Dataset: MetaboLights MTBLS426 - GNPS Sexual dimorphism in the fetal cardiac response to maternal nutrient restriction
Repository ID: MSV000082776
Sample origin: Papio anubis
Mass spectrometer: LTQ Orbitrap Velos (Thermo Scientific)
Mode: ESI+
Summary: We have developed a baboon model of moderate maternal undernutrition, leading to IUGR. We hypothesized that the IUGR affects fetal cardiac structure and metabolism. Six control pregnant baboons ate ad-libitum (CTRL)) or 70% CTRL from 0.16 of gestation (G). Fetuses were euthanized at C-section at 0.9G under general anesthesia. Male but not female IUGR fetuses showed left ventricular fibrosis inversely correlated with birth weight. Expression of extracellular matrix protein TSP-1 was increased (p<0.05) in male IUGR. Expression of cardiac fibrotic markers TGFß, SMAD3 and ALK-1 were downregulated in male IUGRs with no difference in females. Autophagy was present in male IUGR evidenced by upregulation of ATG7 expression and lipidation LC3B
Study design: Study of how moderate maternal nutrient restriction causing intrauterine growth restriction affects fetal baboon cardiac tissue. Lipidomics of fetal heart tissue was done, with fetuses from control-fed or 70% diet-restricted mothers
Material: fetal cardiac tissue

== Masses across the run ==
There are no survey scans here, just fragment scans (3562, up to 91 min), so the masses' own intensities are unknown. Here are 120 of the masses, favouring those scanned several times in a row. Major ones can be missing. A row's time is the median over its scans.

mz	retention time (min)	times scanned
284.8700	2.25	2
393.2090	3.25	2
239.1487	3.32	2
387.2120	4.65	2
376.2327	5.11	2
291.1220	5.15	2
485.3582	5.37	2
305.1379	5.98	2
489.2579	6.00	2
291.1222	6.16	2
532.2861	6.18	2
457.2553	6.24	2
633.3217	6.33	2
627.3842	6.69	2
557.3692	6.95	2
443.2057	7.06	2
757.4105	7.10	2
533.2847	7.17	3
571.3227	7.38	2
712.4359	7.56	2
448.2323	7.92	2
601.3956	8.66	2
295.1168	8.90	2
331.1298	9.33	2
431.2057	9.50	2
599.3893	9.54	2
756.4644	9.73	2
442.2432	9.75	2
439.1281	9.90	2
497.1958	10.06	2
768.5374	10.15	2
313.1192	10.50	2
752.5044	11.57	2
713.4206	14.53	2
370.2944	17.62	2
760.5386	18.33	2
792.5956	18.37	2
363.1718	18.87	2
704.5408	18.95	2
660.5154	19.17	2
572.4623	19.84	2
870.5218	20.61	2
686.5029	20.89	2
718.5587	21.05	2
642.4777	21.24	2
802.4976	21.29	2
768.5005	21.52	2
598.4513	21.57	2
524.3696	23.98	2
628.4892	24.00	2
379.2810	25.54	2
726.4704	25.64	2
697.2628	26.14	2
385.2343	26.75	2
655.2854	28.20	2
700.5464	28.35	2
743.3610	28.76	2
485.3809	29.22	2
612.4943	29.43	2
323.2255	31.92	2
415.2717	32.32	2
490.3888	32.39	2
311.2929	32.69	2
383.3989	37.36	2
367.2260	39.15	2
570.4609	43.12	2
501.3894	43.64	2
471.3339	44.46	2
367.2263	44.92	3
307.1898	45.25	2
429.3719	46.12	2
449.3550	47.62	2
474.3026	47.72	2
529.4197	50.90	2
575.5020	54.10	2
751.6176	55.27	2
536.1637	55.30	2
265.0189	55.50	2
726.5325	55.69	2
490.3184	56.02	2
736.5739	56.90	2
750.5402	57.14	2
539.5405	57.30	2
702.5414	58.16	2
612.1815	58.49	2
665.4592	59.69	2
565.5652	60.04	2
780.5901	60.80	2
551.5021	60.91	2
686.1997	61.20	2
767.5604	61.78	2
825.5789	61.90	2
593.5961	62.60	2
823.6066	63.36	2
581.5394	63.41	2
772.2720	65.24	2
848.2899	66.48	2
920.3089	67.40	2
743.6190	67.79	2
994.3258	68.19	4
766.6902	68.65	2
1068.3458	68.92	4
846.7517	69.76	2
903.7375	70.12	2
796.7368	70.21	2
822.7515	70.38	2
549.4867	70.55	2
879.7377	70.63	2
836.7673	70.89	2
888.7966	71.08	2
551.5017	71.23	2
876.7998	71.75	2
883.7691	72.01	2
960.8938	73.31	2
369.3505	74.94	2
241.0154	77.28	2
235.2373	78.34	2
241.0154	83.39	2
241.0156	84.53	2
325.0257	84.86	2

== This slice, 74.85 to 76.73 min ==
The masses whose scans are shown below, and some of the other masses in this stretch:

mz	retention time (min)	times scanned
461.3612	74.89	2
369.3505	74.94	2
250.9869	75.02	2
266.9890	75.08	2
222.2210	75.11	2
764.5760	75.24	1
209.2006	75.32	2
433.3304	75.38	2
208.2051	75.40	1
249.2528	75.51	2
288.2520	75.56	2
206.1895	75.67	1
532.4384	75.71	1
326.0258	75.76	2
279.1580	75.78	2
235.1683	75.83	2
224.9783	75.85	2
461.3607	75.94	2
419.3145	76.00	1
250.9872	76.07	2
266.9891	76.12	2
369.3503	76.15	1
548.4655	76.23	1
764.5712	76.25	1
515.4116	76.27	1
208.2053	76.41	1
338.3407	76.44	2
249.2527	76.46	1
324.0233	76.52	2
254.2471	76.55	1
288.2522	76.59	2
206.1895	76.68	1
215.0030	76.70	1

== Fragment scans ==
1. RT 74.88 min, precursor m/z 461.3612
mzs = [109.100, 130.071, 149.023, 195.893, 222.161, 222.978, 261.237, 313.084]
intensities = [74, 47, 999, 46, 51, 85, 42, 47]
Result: Tentative composition C29H49O4+. A better scan would help confirm this.
Chance of each structure for C29H48O4 [M+H]+: 1-O-decyl 2-O-undecyl benzene-1,2-dicarboxylate, CCCCCCCCCCCOC(=O)c1ccccc1C(=O)OCCCCCCCCCC, p=0.11; 1-O-decyl 2-O-(9-methyldecyl) benzene-1,2-dicarboxylate, CCCCCCCCCCOC(=O)c1ccccc1C(=O)OCCCCCCCCC(C)C, p=0.04; 1-O-hexadecyl 2-O-(3-methylbutyl) benzene-1,2-dicarboxylate, CCCCCCCCCCCCCCCCOC(=O)c1ccccc1C(=O)OCCC(C)C, p=0.03; 2-O-hexan-3-yl 1-O-pentadecyl benzene-1,2-dicarboxylate, CCCCCCCCCCCCCCCOC(=O)c1ccccc1C(=O)OC(CC)CCC, p=0.03; something else, p=0.79
Assigned peaks: m/z 109.100 C8H13+; m/z 149.023 C8H5O3+

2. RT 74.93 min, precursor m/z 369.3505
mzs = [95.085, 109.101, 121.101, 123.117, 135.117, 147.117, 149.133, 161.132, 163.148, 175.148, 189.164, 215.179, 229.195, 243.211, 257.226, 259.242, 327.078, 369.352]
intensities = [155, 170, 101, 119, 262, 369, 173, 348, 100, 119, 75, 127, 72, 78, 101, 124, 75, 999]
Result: The ion is C27H45+.
Assigned peaks: m/z 95.085 C7H11+; m/z 109.101 C8H13+; m/z 121.101 C9H13+; m/z 123.117 C9H15+; m/z 135.117 C10H15+; m/z 147.117 C11H15+; m/z 149.133 C11H17+; m/z 161.132 C12H17+; m/z 163.148 C12H19+; m/z 175.148 C13H19+; m/z 189.164 C14H21+; m/z 215.179 C16H23+; m/z 229.195 C17H25+; m/z 243.211 C18H27+; m/z 257.226 C19H29+; m/z 259.242 C19H31+; m/z 369.352 C27H45+ precursor

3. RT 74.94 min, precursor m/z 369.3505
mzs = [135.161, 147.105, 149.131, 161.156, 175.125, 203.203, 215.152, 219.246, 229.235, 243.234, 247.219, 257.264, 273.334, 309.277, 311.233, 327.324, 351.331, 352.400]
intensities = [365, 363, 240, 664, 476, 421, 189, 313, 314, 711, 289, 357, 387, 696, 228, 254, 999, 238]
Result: The ion is C27H45+. A better scan would help confirm this. Some main peaks are unassigned, so the spectrum may be mixed.

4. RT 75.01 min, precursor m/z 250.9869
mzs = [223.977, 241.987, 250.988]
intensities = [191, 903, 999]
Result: Likely inorganic or metal-containing ion.

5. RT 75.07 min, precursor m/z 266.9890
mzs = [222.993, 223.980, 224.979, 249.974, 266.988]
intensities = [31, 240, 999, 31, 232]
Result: Likely inorganic or metal-containing ion.

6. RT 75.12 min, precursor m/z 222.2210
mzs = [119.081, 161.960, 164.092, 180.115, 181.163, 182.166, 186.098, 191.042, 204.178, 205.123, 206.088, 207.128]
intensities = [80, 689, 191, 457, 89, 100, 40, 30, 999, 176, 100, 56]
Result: Tentative composition C15H28N+. Some main peaks are unassigned, so the spectrum may be mixed.

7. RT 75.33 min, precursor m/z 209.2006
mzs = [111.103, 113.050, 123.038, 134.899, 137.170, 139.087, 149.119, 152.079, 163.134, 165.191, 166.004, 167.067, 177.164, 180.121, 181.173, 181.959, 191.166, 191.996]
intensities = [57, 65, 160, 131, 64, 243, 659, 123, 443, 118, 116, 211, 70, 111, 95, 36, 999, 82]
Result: Tentative composition C13H25N2+.
Assigned peaks: m/z 149.119 C10H15N+•; m/z 191.166 C13H21N+•

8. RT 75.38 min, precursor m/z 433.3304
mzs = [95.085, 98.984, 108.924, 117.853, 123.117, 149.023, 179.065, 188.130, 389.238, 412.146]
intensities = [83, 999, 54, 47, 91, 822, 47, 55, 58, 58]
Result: Tentative composition C27H45O4+.

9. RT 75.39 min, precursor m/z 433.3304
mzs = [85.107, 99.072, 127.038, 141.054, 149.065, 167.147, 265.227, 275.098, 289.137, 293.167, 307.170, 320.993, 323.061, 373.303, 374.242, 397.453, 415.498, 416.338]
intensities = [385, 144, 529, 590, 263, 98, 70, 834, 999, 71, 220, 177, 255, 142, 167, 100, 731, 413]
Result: Tentative composition C27H45O4+. Some main peaks are unassigned, so the spectrum may be mixed.

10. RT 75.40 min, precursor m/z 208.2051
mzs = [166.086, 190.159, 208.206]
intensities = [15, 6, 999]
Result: Tentative composition C14H26N+.

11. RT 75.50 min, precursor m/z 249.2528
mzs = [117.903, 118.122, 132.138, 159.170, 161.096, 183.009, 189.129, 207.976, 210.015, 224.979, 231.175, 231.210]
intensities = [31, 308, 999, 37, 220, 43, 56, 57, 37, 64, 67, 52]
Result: Low-mass fragments fit 132.138 C7H18NO+, 118.122 C6H16NO+.

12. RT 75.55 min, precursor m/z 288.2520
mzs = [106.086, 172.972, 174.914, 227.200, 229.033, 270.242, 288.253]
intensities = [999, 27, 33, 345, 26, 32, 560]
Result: Likely Lauryl diethanolamide, CCCCCCCCCCCC(=O)N(CCO)CCO or a close isomer (C16H33NO3, [M+H]+).
Chance of each structure for C16H33NO3 [M+H]+: Lauryl diethanolamide, CCCCCCCCCCCC(=O)N(CCO)CCO, p=0.43; something else, p=0.57
Assigned peaks: m/z 106.086 C4H12NO2+; m/z 227.200 C14H27O2+; m/z 288.253 C16H34NO3+ precursor

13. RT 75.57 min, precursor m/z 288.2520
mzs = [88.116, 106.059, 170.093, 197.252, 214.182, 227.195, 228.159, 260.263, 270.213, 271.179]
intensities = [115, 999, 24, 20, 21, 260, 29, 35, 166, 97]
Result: The ion is C16H34NO3+. A better scan would help confirm this. Some main peaks are unassigned, so the spectrum may be mixed.

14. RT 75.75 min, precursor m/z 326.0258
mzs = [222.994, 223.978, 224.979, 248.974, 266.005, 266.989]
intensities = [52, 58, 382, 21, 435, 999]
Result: Losses from the precursor: C2H4O2 to 266.005. Ranked ion formulas (unconfirmed): C12H12N3O4S2+ 0.80. If right, neutral C12H11N3O4S2, [M+H]+. If C12H12N3O4S2+: fragments: 266.989 C10H7N2O3S2+, 266.005 C10H8N3O2S2+, 224.979 C8H5N2O2S2+, 223.978 C4H6N3O4S2+.

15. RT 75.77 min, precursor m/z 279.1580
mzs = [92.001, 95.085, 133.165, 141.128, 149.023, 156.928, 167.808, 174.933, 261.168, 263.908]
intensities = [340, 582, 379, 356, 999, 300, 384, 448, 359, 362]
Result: C16H23O4+; most likely C16H22O4 as [M+H]+. No structure assigned.

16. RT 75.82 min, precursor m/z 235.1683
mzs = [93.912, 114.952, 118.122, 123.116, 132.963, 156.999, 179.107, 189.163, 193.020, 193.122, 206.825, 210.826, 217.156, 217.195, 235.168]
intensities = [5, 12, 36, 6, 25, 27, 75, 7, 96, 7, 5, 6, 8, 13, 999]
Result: Losses from the precursor: C4H8 to 179.107. Low-mass fragments fit 123.116 C9H15+.

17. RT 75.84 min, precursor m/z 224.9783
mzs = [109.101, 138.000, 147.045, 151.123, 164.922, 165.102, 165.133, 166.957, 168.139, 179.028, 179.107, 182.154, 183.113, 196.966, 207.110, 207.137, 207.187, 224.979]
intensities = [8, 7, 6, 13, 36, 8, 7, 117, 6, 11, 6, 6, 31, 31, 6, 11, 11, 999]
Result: No confident match or formula.

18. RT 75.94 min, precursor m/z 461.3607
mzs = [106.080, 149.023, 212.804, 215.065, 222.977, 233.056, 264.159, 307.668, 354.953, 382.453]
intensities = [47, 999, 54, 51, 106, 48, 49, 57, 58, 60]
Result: Tentative composition C29H49O4+.
Chance of each structure for C29H48O4 [M+H]+: 1-O-decyl 2-O-undecyl benzene-1,2-dicarboxylate, CCCCCCCCCCCOC(=O)c1ccccc1C(=O)OCCCCCCCCCC, p=0.20; 1-O-decyl 2-O-(9-methyldecyl) benzene-1,2-dicarboxylate, CCCCCCCCCCOC(=O)c1ccccc1C(=O)OCCCCCCCCC(C)C, p=0.05; 1-O-hexadecyl 2-O-(3-methylbutyl) benzene-1,2-dicarboxylate, CCCCCCCCCCCCCCCCOC(=O)c1ccccc1C(=O)OCCC(C)C, p=0.04; 2-O-(8-methylnonyl) 1-O-undecyl benzene-1,2-dicarboxylate, CCCCCCCCCCCOC(=O)c1ccccc1C(=O)OCCCCCCCC(C)C, p=0.03; something else, p=0.68
Assigned peaks: m/z 149.023 C8H5O3+

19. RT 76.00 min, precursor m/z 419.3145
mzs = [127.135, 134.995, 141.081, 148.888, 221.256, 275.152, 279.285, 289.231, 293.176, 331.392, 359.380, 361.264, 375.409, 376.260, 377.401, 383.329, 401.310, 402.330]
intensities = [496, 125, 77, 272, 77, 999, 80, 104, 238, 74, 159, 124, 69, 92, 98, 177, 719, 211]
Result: Tentative composition C26H43O4+. Some main peaks are unassigned, so the spectrum may be mixed.

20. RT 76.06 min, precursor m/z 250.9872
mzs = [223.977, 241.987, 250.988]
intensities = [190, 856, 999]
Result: Likely inorganic or metal-containing ion.

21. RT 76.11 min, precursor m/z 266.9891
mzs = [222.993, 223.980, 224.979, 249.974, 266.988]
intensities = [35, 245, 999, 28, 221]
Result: Likely inorganic or metal-containing ion.

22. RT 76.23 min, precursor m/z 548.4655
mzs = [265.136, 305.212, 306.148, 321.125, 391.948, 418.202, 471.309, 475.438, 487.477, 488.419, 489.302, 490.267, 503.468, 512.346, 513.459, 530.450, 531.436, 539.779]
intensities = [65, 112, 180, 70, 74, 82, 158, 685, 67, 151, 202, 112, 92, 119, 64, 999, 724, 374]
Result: Tentative composition C34H62NO4+.

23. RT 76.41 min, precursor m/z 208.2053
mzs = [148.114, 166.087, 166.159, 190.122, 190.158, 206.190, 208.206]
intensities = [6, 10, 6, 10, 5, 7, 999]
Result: Tentative composition C14H26N+.

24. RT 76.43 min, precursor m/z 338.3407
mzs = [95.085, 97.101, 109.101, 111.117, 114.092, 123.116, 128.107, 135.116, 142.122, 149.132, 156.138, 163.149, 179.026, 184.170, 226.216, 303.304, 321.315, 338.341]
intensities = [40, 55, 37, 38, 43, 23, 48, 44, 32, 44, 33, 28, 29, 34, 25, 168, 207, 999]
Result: C22H44NO+; most likely C22H43NO as [M+H]+. No structure assigned.
Assigned peaks: m/z 95.085 C7H11+; m/z 97.101 C7H13+; m/z 109.101 C8H13+; m/z 111.117 C8H15+; m/z 114.092 C6H12NO+; m/z 123.116 C9H15+; m/z 128.107 C7H14NO+; m/z 135.116 C10H15+; m/z 142.122 C8H16NO+; m/z 149.132 C11H17+; m/z 156.138 C9H18NO+; m/z 163.149 C12H19+; m/z 184.170 C11H22NO+; m/z 226.216 C14H28NO+; m/z 303.304 C22H39+; m/z 321.315 C22H41O+; m/z 338.341 C22H44NO+ precursor

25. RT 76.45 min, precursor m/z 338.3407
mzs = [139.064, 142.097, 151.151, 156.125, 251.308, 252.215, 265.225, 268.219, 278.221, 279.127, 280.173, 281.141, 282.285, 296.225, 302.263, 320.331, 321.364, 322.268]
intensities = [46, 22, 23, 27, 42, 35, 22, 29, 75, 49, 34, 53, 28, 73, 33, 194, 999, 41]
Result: The ion is C22H44NO+. A better scan would help confirm this. Some main peaks are unassigned, so the spectrum may be mixed.

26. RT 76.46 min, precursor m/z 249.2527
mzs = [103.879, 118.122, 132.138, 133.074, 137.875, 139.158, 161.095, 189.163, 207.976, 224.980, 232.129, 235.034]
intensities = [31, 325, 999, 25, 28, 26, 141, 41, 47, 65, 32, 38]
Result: Low-mass fragments fit 132.138 C7H18NO+, 118.122 C6H16NO+.

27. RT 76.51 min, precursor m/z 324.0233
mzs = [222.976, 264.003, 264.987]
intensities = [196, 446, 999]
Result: Losses from the precursor: C2H4O2 to 264.003. Ranked ion formulas (unconfirmed): C11H12NNaO7P+ 0.19.

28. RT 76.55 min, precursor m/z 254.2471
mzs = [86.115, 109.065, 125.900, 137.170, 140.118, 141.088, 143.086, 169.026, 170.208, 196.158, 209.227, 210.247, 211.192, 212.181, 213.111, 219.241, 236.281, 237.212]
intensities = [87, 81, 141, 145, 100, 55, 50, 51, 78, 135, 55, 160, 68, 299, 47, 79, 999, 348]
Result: Unknown.

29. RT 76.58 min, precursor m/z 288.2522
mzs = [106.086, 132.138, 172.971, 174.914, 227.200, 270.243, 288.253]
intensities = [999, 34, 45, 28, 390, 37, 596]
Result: Likely Lauryl diethanolamide, CCCCCCCCCCCC(=O)N(CCO)CCO or a close isomer (C16H33NO3, [M+H]+).
Chance of each structure for C16H33NO3 [M+H]+: Lauryl diethanolamide, CCCCCCCCCCCC(=O)N(CCO)CCO, p=0.43; something else, p=0.57
Assigned peaks: m/z 106.086 C4H12NO2+; m/z 227.200 C14H27O2+; m/z 288.253 C16H34NO3+ precursor

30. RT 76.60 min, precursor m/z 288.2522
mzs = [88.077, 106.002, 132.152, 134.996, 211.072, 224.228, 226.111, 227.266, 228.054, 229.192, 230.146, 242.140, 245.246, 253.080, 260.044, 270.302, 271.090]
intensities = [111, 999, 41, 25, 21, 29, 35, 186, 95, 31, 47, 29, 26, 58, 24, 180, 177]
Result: Tentative composition C16H34NO3+. Some main peaks are unassigned, so the spectrum may be mixed.

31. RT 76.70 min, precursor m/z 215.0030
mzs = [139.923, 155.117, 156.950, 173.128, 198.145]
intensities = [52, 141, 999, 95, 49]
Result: Likely inorganic or metal-containing ion.

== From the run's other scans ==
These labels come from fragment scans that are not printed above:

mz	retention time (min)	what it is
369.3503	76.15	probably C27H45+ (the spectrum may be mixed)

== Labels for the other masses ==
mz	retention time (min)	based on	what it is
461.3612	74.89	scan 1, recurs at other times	tentatively C29H49O4+ (perhaps background, or a peak's tail)
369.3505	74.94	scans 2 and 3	C27H45+
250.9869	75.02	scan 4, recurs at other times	probably an inorganic or metal-containing ion (perhaps background, or a peak's tail)
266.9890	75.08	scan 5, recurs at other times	probably an inorganic or metal-containing ion (perhaps background, or a peak's tail)
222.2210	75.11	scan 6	tentatively C15H28N+ (the spectrum may be mixed)
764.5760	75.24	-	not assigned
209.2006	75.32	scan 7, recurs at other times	tentatively C13H25N2+ (perhaps background, or a peak's tail)
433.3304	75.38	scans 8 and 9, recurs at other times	tentatively C27H45O4+ (perhaps background, or a peak's tail)
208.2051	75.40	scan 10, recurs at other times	tentatively C14H26N+ (perhaps background, or a peak's tail)
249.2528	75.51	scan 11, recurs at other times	not assigned (perhaps background, or a peak's tail)
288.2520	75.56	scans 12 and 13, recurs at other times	likely Lauryl diethanolamide or an isomer, C16H33NO3 [M+H]+, usually a lab contaminant (perhaps background, or a peak's tail)
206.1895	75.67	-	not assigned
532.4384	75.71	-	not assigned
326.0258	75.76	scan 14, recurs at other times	not assigned (perhaps background, or a peak's tail)
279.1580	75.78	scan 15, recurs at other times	probably C16H22O4 [M+H]+ (perhaps background, or a peak's tail)
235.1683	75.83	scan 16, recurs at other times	not assigned (perhaps background, or a peak's tail)
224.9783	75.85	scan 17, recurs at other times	not assigned (perhaps background, or a peak's tail)
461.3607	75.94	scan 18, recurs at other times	tentatively C29H49O4+ (perhaps background, or a peak's tail)
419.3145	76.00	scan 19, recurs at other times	tentatively C26H43O4+ (the spectrum may be mixed) (perhaps background, or a peak's tail)
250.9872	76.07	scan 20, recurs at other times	probably an inorganic or metal-containing ion (perhaps background, or a peak's tail)
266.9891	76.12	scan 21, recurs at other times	probably an inorganic or metal-containing ion (perhaps background, or a peak's tail)
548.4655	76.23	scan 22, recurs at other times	tentatively C34H62NO4+ (perhaps background, or a peak's tail)
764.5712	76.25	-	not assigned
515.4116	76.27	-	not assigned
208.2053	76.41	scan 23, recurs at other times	tentatively C14H26N+ (perhaps background, or a peak's tail)
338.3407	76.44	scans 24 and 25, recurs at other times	probably C22H43NO [M+H]+ (perhaps background, or a peak's tail)
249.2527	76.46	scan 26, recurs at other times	not assigned (perhaps background, or a peak's tail)
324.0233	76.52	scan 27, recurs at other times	not assigned (perhaps background, or a peak's tail)
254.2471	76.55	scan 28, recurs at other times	not assigned (perhaps background, or a peak's tail)
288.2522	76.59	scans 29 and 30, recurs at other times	likely Lauryl diethanolamide or an isomer, C16H33NO3 [M+H]+, usually a lab contaminant (perhaps background, or a peak's tail)
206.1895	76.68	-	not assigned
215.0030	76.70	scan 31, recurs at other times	probably an inorganic or metal-containing ion (perhaps background, or a peak's tail)